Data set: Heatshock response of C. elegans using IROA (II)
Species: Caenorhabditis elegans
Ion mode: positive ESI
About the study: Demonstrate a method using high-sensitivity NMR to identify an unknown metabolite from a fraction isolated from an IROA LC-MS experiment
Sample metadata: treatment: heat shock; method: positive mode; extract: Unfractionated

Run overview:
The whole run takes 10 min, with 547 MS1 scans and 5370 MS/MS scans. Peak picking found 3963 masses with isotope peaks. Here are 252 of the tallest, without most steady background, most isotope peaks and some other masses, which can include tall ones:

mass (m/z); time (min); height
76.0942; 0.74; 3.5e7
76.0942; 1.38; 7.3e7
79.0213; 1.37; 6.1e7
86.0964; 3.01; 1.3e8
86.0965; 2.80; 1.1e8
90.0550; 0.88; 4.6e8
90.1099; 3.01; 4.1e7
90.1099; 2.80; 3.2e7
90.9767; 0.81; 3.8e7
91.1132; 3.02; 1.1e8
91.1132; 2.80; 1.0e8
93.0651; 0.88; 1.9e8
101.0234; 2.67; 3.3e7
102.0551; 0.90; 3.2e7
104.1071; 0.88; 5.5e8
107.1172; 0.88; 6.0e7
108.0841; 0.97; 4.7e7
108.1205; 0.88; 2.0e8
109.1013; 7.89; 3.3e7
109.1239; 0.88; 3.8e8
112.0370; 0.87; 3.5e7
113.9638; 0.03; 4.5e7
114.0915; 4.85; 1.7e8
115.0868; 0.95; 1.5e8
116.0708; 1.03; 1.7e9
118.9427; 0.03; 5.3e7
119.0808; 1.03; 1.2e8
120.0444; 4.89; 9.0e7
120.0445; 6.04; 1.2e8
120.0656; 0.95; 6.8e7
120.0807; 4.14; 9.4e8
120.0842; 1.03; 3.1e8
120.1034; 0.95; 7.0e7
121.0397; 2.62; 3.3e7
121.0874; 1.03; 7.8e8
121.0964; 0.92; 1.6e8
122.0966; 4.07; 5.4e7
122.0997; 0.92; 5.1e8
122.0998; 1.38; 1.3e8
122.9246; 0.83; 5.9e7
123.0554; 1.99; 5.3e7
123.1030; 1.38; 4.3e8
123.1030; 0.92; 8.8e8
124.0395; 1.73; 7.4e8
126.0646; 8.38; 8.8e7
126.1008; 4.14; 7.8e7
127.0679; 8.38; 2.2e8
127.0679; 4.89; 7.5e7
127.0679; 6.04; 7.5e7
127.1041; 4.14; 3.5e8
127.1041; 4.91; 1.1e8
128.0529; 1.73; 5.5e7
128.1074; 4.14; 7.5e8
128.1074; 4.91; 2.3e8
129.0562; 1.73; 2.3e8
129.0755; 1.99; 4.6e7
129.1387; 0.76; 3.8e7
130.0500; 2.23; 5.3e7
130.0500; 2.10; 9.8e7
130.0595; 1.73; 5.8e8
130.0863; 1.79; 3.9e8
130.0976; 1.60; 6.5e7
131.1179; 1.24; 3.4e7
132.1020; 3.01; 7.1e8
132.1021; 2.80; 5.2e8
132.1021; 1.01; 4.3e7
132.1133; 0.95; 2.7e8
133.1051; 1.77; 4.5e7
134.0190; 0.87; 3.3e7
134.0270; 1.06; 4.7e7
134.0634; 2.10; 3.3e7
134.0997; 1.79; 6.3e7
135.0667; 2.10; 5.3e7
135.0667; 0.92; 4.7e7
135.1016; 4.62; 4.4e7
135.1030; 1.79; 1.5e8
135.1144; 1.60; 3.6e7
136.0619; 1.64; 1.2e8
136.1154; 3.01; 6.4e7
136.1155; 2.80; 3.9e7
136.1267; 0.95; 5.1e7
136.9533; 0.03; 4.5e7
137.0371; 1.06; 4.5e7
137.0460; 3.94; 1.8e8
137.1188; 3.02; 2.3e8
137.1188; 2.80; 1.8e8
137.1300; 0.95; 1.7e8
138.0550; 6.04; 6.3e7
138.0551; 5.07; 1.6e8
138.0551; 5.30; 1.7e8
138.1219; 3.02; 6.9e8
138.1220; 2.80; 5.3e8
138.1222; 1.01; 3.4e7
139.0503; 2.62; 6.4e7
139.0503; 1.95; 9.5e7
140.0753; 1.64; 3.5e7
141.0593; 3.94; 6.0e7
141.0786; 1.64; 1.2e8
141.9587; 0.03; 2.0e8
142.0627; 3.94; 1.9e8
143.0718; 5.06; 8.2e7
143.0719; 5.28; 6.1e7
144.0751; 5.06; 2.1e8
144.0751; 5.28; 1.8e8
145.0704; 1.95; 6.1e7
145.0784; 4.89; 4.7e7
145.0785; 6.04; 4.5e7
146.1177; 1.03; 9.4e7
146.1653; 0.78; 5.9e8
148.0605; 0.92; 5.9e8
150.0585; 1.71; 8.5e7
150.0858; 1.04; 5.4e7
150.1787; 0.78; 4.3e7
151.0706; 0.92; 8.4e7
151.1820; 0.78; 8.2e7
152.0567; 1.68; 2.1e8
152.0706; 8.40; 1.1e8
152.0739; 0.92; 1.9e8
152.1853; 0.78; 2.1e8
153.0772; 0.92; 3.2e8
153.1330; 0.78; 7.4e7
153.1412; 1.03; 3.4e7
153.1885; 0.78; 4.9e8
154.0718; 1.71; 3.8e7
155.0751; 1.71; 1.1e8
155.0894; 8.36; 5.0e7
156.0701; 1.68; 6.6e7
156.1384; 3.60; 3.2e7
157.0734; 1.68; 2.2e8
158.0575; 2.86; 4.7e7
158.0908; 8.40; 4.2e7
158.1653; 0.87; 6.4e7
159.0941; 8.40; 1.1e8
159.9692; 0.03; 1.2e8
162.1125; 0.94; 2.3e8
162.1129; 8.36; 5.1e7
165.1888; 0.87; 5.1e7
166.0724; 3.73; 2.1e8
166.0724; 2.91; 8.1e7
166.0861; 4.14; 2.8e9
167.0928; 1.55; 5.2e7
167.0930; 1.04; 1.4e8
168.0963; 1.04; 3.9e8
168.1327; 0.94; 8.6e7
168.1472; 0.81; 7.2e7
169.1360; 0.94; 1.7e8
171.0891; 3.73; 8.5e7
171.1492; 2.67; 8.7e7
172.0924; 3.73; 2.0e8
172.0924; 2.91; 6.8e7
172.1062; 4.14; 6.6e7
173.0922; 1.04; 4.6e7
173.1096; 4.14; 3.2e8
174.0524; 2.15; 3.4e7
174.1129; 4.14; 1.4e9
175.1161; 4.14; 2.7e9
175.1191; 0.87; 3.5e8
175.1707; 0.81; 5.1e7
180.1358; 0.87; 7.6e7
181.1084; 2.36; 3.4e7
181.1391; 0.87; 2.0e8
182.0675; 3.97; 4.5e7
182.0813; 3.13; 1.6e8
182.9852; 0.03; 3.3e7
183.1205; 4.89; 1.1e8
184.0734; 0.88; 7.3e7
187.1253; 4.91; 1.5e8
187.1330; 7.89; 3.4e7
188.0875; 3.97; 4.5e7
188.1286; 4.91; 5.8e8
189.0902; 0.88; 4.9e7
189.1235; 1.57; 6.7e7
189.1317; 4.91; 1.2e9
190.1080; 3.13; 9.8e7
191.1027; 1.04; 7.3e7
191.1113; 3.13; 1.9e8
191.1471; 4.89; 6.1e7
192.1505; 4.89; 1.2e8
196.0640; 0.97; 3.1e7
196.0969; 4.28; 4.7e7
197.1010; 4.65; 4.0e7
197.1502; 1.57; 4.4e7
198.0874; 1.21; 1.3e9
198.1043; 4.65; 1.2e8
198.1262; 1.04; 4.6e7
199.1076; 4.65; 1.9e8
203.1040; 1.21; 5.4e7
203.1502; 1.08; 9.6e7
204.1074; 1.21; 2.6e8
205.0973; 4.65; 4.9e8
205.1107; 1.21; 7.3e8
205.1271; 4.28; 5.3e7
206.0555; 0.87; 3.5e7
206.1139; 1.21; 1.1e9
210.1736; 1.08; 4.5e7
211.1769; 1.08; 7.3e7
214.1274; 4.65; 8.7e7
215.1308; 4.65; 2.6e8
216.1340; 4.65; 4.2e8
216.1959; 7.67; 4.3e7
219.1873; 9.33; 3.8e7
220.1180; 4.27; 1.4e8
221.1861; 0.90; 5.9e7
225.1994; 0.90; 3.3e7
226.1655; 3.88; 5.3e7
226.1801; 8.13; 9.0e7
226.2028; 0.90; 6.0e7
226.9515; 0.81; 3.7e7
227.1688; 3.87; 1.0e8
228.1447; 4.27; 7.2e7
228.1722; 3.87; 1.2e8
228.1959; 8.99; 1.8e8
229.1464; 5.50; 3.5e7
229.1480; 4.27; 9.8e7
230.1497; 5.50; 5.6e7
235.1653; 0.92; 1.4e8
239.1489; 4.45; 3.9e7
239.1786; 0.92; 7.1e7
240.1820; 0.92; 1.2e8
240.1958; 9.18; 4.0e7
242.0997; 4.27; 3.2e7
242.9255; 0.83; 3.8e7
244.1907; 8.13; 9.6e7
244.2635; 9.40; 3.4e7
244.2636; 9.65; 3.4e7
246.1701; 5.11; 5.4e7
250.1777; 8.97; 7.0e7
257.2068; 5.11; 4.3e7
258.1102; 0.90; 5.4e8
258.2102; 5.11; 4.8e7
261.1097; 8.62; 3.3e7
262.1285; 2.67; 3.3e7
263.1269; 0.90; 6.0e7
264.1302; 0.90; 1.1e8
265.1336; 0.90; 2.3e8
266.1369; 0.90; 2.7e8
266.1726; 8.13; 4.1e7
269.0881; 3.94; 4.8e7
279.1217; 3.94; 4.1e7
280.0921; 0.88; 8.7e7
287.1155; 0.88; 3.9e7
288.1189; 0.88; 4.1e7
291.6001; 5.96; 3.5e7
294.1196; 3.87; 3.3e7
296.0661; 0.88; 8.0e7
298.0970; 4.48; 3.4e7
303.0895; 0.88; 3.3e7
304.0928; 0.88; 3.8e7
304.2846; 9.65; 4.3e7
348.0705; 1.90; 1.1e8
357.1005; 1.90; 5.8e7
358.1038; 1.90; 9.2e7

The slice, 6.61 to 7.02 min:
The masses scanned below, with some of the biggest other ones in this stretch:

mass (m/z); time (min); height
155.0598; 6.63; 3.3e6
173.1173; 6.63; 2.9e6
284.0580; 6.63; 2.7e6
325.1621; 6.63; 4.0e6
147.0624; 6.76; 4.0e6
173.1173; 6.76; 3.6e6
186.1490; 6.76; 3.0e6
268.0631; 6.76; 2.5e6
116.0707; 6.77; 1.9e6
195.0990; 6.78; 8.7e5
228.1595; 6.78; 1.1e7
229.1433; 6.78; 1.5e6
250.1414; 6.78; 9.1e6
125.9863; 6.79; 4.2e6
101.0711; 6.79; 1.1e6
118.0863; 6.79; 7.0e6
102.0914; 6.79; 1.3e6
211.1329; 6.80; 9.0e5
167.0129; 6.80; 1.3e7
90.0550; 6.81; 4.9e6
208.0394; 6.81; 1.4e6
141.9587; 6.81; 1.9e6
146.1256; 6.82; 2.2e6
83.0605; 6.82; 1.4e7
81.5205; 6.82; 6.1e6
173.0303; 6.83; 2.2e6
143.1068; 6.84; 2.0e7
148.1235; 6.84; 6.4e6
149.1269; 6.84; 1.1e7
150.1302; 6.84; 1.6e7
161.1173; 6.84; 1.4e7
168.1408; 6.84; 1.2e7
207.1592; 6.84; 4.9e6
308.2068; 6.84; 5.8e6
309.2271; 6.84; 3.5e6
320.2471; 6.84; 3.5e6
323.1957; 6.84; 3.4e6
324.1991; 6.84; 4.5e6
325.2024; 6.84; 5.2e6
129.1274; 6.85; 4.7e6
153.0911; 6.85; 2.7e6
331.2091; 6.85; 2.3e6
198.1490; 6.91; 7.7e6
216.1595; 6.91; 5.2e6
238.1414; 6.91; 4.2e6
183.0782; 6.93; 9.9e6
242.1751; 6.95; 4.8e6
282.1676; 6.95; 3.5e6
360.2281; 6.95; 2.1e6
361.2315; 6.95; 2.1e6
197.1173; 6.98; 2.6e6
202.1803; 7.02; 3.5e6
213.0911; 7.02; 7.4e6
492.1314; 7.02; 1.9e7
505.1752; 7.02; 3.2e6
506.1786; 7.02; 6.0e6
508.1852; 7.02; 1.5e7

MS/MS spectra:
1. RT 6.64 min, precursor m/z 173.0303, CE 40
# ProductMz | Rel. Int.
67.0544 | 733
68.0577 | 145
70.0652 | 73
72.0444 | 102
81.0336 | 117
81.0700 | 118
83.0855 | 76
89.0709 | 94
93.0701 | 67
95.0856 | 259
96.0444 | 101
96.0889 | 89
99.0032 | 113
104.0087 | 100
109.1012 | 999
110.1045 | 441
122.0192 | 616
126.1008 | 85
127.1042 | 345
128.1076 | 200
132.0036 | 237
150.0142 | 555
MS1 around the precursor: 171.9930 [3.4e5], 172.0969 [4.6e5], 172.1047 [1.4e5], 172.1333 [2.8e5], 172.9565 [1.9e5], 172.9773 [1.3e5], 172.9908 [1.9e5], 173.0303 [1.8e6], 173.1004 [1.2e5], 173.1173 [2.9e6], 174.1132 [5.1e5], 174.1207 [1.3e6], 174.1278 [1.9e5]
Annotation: By mass alone: 96.0444 C5H6NO+, 81.0336 C5H5O+. No formula scored well. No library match. The spectrum may be mixed.

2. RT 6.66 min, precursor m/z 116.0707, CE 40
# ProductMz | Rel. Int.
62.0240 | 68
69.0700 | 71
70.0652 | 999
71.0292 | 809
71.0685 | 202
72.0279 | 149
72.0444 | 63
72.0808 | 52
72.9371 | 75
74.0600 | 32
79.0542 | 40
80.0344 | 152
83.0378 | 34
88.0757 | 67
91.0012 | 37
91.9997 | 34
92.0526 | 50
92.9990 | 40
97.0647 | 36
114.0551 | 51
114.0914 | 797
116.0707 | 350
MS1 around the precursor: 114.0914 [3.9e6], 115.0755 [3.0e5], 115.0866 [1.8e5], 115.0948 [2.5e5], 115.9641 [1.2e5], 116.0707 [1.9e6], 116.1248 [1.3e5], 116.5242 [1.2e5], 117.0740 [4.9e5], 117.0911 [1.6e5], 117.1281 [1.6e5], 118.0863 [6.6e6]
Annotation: Losses from the precursor: CH2O2 to 70.0652. By mass alone: 114.0551 C5H8NO2+, 88.0757 C4H10NO+, 72.0808 C4H10N+, 72.0444 C3H6NO+, 70.0652 C4H8N+, 69.0700 C5H9+. No formula scored well. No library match.

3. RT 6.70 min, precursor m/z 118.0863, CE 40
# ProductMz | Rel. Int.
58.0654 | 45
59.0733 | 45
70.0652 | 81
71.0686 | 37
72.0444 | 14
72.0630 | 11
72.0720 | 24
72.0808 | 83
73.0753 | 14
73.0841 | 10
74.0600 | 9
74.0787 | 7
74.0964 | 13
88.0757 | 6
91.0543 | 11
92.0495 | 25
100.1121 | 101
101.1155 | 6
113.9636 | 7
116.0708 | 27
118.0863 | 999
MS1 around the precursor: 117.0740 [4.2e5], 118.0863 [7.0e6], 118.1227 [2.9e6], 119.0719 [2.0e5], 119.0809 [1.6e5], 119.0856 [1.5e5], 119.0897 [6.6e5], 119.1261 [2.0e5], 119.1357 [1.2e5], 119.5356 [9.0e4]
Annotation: The ion is C5H12NO2+. Confidence 1.00. Class: Carboxylic acids and derivatives.
Fragment ions: 58.0654 = C3H8N+ loss of C2H4O2; 70.0652 = C4H8N+ loss of CH4O2; 72.0444 = C3H6NO+ loss of C2H6O; 72.0808 = C4H10N+ loss of CH2O2; 74.0600 = C3H8NO+ loss of C2H4O; 74.0964 = C4H12N+ loss of CO2; 88.0757 = C4H10NO+ loss of CH2O; 118.0863 = precursor

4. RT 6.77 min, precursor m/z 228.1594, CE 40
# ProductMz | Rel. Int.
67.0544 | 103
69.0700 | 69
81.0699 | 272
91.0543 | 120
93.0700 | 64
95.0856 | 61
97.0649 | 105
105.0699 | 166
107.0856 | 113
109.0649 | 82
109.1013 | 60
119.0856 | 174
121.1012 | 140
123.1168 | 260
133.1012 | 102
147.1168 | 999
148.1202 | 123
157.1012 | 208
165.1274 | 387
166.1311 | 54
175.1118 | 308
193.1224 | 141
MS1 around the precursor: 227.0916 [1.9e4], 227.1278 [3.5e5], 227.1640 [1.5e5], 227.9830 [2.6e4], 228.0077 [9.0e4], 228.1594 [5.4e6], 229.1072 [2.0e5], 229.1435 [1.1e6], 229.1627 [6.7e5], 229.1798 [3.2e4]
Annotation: Level 3: related to the [M+H]+ ion of a known compound, NC(CCCCCC(=O)O)CCCCC(=O)O, with -H2O (-18.0106 Da). That gives C12H22NO3+. Suggests water lost: an anhydro form, or an in-source dehydration ion of the same compound. Treat the relationship as a lead only.
Fragment ions: 67.0544 = C5H7+; 69.0700 = C5H9+; 81.0699 = C6H9+; 91.0543 = C7H7+; 93.0700 = C7H9+; 95.0856 = C7H11+; 97.0649 = C6H9O+; 105.0699 = C8H9+; 107.0856 = C8H11+; 109.0649 = C7H9O+; 109.1013 = C8H13+; 119.0856 = C9H11+; 121.1012 = C9H13+; 123.1168 = C9H15+; 133.1012 = C10H13+; 147.1168 = C11H15+; 157.1012 = C12H13+; 165.1274 = C11H17O+ loss of CH5NO2; 175.1118 = C12H15O+ loss of 2 H2O + NH3; 193.1224 = C12H17O2+ loss of H2O + NH3

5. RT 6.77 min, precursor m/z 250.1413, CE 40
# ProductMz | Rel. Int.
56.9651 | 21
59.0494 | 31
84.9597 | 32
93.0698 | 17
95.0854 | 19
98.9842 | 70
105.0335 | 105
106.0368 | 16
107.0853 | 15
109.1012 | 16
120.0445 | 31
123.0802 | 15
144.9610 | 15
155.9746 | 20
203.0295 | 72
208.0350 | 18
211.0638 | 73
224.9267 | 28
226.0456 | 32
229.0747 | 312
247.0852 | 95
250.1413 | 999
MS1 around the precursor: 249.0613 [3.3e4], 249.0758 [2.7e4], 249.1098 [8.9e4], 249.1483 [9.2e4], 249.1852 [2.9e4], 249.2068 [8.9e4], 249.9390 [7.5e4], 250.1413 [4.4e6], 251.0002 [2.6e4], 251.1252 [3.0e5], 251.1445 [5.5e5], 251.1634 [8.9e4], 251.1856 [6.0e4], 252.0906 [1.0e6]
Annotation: The ion is C12H21NNaO3+. This ion alone may not settle the call.

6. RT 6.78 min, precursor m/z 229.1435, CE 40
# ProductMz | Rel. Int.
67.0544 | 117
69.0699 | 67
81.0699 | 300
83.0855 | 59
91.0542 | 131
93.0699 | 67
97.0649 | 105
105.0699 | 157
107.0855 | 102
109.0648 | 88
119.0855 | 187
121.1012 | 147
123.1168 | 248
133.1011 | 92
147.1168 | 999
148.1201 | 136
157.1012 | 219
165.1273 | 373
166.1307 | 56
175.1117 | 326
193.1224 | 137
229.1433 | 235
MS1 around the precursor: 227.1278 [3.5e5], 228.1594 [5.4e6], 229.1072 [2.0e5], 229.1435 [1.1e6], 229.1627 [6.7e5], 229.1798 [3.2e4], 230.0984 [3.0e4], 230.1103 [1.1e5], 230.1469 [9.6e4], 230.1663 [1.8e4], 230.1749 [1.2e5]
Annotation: C12H20O4, [M+H]+: FA 12:2;O2 or an isomer (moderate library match). Only the carbons, unsaturation and extra oxygens of the chain are known. Belongs to fatty acid.
Fragment ions: 67.0544 = C5H7+; 69.0699 = C5H9+; 81.0699 = C6H9+; 83.0855 = C6H11+; 91.0542 = C7H7+; 93.0699 = C7H9+; 97.0649 = C6H9O+; 105.0699 = C8H9+; 107.0855 = C8H11+; 109.0648 = C7H9O+; 119.0855 = C9H11+; 121.1012 = C9H13+; 123.1168 = C9H15+; 133.1011 = C10H13+; 147.1168 = C11H15+; 157.1012 = C12H13+; 165.1273 = C11H17O+ loss of CH2O2 + H2O; 175.1117 = C12H15O+ loss of 3 H2O; 193.1224 = C12H17O2+ loss of 2 H2O; 229.1433 = precursor

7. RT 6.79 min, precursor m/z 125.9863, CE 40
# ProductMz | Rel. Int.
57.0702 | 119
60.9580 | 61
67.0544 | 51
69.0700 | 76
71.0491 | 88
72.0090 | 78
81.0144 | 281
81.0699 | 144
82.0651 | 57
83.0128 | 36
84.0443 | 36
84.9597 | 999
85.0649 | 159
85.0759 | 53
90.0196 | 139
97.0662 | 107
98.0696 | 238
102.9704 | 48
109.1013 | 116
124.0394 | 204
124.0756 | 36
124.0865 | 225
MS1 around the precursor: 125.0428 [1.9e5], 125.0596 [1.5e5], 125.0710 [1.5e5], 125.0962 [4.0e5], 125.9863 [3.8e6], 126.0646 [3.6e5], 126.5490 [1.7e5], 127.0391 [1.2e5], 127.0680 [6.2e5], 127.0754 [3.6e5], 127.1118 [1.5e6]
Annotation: No formula scored well. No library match.

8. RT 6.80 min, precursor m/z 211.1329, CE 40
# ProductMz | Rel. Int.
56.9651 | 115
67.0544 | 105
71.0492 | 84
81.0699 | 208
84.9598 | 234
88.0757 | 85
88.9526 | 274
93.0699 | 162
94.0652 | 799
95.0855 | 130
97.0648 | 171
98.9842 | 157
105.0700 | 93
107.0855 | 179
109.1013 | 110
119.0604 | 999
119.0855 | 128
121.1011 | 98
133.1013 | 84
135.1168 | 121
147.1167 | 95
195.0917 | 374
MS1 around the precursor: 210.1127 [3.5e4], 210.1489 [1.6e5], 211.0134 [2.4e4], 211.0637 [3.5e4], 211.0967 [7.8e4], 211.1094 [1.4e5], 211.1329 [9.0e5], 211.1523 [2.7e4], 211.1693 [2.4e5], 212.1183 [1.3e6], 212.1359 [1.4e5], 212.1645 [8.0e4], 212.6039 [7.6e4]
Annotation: Likely formula C12H18O3 ([M+H]+, ion C12H19O3+). Much of the strong signal is not assigned to this ion.

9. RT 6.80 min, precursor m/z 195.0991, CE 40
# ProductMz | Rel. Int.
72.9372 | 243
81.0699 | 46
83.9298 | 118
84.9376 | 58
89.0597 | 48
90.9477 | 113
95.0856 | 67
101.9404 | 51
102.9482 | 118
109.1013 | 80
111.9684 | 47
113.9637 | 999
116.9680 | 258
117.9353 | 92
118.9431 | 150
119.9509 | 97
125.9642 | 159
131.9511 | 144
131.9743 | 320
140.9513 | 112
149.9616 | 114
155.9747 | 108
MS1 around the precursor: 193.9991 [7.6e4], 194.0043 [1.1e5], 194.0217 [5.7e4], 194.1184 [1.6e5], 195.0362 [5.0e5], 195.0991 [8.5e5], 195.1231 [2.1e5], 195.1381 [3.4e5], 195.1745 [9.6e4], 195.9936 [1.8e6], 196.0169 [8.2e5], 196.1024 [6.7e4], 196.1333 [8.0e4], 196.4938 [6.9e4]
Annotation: Best ion formula, uncertain: C9H16NaO3+. This ion alone may not settle the call. Much of the strong signal is not assigned to this ion. The spectrum may be mixed.

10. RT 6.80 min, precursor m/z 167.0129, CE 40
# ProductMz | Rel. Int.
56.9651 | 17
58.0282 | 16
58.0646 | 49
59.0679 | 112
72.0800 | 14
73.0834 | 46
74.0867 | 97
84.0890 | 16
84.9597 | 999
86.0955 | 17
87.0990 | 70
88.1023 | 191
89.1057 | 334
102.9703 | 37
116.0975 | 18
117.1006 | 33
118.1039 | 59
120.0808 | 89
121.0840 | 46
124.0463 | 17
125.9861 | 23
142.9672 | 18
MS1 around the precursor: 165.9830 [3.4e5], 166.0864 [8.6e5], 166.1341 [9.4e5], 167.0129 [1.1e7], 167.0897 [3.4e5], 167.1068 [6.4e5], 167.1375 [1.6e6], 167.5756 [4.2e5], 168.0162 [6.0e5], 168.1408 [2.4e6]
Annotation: Reads as calcium adduct ion (CaC5H7N2O2+). A better scan would help confirm this. Confidence 0.84.

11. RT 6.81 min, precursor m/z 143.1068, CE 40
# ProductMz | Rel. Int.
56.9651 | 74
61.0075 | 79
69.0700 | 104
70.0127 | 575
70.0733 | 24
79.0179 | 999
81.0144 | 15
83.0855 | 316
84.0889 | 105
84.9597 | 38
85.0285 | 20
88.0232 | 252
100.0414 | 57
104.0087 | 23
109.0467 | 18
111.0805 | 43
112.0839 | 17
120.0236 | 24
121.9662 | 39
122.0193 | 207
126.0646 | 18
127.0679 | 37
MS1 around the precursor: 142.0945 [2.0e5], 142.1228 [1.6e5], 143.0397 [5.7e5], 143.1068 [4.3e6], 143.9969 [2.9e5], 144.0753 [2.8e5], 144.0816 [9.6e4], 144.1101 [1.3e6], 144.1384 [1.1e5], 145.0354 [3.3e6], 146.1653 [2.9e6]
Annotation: Losses from the precursor: C2H4O2 to 83.0855. By mass alone: 83.0855 C6H11+, 69.0700 C5H9+. No formula scored well. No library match.

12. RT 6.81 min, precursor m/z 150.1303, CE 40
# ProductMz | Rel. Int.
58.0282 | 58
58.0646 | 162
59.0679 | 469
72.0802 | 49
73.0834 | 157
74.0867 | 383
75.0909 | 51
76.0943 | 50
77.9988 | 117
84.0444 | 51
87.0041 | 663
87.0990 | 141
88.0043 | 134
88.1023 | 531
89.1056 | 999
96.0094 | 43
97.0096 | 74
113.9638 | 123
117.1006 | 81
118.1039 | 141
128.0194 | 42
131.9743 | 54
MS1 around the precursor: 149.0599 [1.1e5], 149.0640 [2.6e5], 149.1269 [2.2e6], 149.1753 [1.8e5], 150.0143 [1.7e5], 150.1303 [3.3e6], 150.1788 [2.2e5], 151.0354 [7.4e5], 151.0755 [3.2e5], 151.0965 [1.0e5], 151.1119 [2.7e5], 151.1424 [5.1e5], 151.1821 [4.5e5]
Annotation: Losses from the precursor: CH4O to 118.1039, C3H9NO2 to 59.0679. No formula scored well. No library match.

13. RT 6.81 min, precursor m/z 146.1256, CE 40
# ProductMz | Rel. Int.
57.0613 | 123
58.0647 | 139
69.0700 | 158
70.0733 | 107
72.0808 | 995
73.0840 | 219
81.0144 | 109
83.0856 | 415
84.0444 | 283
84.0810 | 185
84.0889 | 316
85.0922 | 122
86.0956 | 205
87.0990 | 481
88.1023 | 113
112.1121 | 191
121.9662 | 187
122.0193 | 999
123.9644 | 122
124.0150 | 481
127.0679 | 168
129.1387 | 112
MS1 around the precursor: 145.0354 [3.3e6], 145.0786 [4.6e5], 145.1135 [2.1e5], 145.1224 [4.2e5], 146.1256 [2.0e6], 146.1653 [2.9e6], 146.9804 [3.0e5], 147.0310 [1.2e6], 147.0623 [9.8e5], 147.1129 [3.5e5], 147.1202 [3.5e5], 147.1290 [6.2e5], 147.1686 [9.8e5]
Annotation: No formula scored well. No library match. The spectrum may be mixed.

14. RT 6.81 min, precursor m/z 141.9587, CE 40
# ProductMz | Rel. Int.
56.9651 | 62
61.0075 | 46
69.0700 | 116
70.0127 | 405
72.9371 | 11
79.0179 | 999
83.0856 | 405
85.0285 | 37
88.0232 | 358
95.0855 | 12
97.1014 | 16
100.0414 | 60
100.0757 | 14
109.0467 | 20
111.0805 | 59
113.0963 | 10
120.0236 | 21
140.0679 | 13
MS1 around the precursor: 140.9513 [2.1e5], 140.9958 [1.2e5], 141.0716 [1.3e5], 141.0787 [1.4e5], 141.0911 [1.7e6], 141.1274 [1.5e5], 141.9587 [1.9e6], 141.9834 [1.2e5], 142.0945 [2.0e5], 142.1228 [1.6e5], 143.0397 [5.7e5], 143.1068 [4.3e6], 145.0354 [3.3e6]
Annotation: No formula scored well. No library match.

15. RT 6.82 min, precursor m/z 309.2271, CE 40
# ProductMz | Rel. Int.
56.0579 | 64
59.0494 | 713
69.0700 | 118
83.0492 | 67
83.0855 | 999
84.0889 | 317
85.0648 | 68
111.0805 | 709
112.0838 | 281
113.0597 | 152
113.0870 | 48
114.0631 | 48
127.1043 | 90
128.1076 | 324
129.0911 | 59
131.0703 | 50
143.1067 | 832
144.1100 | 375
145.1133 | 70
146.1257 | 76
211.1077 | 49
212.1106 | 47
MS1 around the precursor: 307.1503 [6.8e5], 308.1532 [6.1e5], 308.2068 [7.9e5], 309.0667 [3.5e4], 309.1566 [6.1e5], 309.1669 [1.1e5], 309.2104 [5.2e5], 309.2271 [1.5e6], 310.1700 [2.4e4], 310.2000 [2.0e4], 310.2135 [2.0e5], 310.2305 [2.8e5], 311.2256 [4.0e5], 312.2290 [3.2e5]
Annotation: Best ion formula, uncertain: C15H33O6+. Confidence 0.60.
Possible structures for C15H32O6 [M+H]+ (probability): PPG (5), CC(O)COC(C)COC(C)COC(C)COC(C)CO (0.14); none of these (0.86)
Fragment ions: 59.0494 = C3H7O+; 69.0700 = C5H9+; 83.0492 = C5H7O+; 83.0855 = C6H11+; 85.0648 = C5H9O+; 111.0805 = C7H11O+; 113.0597 = C6H9O2+; 129.0911 = C7H13O2+; 131.0703 = C6H11O3+; 143.1067 = C8H15O2+

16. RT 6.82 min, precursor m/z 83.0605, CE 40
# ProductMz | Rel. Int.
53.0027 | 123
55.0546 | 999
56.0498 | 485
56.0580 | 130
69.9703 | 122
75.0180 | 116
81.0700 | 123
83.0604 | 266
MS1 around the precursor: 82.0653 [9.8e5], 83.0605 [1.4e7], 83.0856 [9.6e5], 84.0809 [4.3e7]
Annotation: The ion is C4H7N2+. A better scan would help confirm this.

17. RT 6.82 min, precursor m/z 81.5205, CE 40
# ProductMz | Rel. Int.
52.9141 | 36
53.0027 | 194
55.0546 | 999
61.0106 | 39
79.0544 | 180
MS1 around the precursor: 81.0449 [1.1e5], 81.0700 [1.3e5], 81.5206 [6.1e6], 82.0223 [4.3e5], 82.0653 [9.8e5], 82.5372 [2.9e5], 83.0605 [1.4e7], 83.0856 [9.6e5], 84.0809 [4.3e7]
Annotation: No formula scored well. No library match.

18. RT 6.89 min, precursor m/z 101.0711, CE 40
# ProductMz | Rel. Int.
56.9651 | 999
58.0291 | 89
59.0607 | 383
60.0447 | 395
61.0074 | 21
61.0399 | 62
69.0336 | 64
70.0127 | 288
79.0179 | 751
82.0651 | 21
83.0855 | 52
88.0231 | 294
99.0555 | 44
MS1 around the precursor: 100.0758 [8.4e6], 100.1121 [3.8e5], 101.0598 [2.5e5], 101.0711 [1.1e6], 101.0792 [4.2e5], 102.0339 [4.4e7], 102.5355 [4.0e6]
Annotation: Best ion formula, uncertain: C4H9N2O+. This spectrum alone may not be enough to confirm it.

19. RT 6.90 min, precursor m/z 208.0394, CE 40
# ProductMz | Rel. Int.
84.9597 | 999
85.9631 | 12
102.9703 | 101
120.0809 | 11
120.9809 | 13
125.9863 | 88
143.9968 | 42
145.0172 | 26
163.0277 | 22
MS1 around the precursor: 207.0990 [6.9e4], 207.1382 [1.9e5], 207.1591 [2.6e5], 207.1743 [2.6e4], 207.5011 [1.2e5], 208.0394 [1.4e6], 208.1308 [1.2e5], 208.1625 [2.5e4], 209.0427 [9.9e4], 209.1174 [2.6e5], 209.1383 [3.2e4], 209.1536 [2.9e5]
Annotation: Reads as inorganic or metal-containing ion. Confidence 0.80.

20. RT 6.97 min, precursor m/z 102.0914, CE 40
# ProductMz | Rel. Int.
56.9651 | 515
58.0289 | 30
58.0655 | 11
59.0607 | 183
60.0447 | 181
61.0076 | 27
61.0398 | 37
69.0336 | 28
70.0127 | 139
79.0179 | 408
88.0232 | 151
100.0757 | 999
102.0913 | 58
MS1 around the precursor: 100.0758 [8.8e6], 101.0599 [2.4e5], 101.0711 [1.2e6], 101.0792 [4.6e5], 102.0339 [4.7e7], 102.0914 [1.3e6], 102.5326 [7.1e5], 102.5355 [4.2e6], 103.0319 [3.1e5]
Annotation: The ion is C5H12NO+. Much of the strong signal is not assigned to this ion. The spectrum may be mixed.

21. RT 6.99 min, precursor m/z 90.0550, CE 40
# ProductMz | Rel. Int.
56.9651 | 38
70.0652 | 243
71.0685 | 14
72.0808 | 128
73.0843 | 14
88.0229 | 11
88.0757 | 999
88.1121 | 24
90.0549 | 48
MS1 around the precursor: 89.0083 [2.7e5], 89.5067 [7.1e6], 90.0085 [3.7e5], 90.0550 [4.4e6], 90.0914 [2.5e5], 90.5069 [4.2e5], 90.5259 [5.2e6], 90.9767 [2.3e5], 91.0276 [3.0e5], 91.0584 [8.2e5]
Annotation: No formula scored well. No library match. The spectrum may be mixed.

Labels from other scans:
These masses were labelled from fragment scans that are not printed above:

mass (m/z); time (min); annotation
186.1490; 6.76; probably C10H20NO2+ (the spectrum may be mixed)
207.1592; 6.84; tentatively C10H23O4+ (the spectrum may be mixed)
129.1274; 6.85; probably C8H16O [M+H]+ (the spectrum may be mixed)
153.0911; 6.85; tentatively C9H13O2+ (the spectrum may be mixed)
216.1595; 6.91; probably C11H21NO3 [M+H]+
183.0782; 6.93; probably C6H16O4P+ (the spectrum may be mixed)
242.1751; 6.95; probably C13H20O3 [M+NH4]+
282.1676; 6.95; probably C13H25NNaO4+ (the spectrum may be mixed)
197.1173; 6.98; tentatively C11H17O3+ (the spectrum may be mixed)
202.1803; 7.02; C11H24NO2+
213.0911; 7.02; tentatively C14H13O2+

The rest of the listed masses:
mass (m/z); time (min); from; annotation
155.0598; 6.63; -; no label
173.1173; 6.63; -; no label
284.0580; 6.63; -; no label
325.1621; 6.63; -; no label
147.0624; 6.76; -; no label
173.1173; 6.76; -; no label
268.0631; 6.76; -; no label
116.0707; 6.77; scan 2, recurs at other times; no label (perhaps background, or a peak's tail)
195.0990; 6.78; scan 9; tentatively C9H16NaO3+ (the spectrum may be mixed)
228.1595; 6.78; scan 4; C12H22NO3+
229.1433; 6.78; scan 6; tentatively FA 12:2;O2 or an isomer, C12H20O4 [M+H]+
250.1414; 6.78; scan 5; probably C12H21NNaO3+
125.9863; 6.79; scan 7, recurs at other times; no label (perhaps background, or a peak's tail)
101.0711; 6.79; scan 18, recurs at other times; tentatively C4H9N2O+ (perhaps background, or a peak's tail)
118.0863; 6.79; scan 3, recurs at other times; C5H12NO2+ (perhaps background, or a peak's tail)
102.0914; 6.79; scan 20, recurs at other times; probably C5H12NO+ (the spectrum may be mixed) (perhaps background, or a peak's tail)
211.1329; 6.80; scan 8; probably C12H18O3 [M+H]+ (the spectrum may be mixed)
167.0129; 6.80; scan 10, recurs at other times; probably a calcium adduct ion (perhaps background, or a peak's tail)
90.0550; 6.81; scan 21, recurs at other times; no label (perhaps background, or a peak's tail)
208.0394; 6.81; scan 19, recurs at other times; probably an inorganic or metal-containing ion (perhaps background, or a peak's tail)
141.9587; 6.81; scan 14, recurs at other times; no label (perhaps background, or a peak's tail)
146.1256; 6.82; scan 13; no label
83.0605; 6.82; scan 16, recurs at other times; probably C4H7N2+ (perhaps background, or a peak's tail)
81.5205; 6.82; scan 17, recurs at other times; no label (perhaps background, or a peak's tail)
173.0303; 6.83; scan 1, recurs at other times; no label (perhaps background, or a peak's tail)
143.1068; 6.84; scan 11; no label
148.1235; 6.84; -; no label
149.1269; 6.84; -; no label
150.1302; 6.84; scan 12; no label
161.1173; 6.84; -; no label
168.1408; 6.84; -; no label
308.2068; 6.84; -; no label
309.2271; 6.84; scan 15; tentatively C15H33O6+
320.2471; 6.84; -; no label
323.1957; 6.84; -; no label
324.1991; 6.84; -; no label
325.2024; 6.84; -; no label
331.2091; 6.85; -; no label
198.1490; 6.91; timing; probably [M+H-H2O]+ of the molecule that gives 216.1595 (C11H21NO3)
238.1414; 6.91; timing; probably [M+Na]+ of the molecule that gives 216.1595 (C11H21NO3)
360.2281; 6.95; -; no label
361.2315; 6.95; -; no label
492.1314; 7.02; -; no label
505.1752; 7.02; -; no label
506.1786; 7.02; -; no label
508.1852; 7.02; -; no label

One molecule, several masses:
- At 6.91 min, 3 masses probably come from one molecule, C11H21NO3: 216.1595 [M+H]+, 238.1414 [M+Na]+ and 198.1490 [M+H-H2O]+.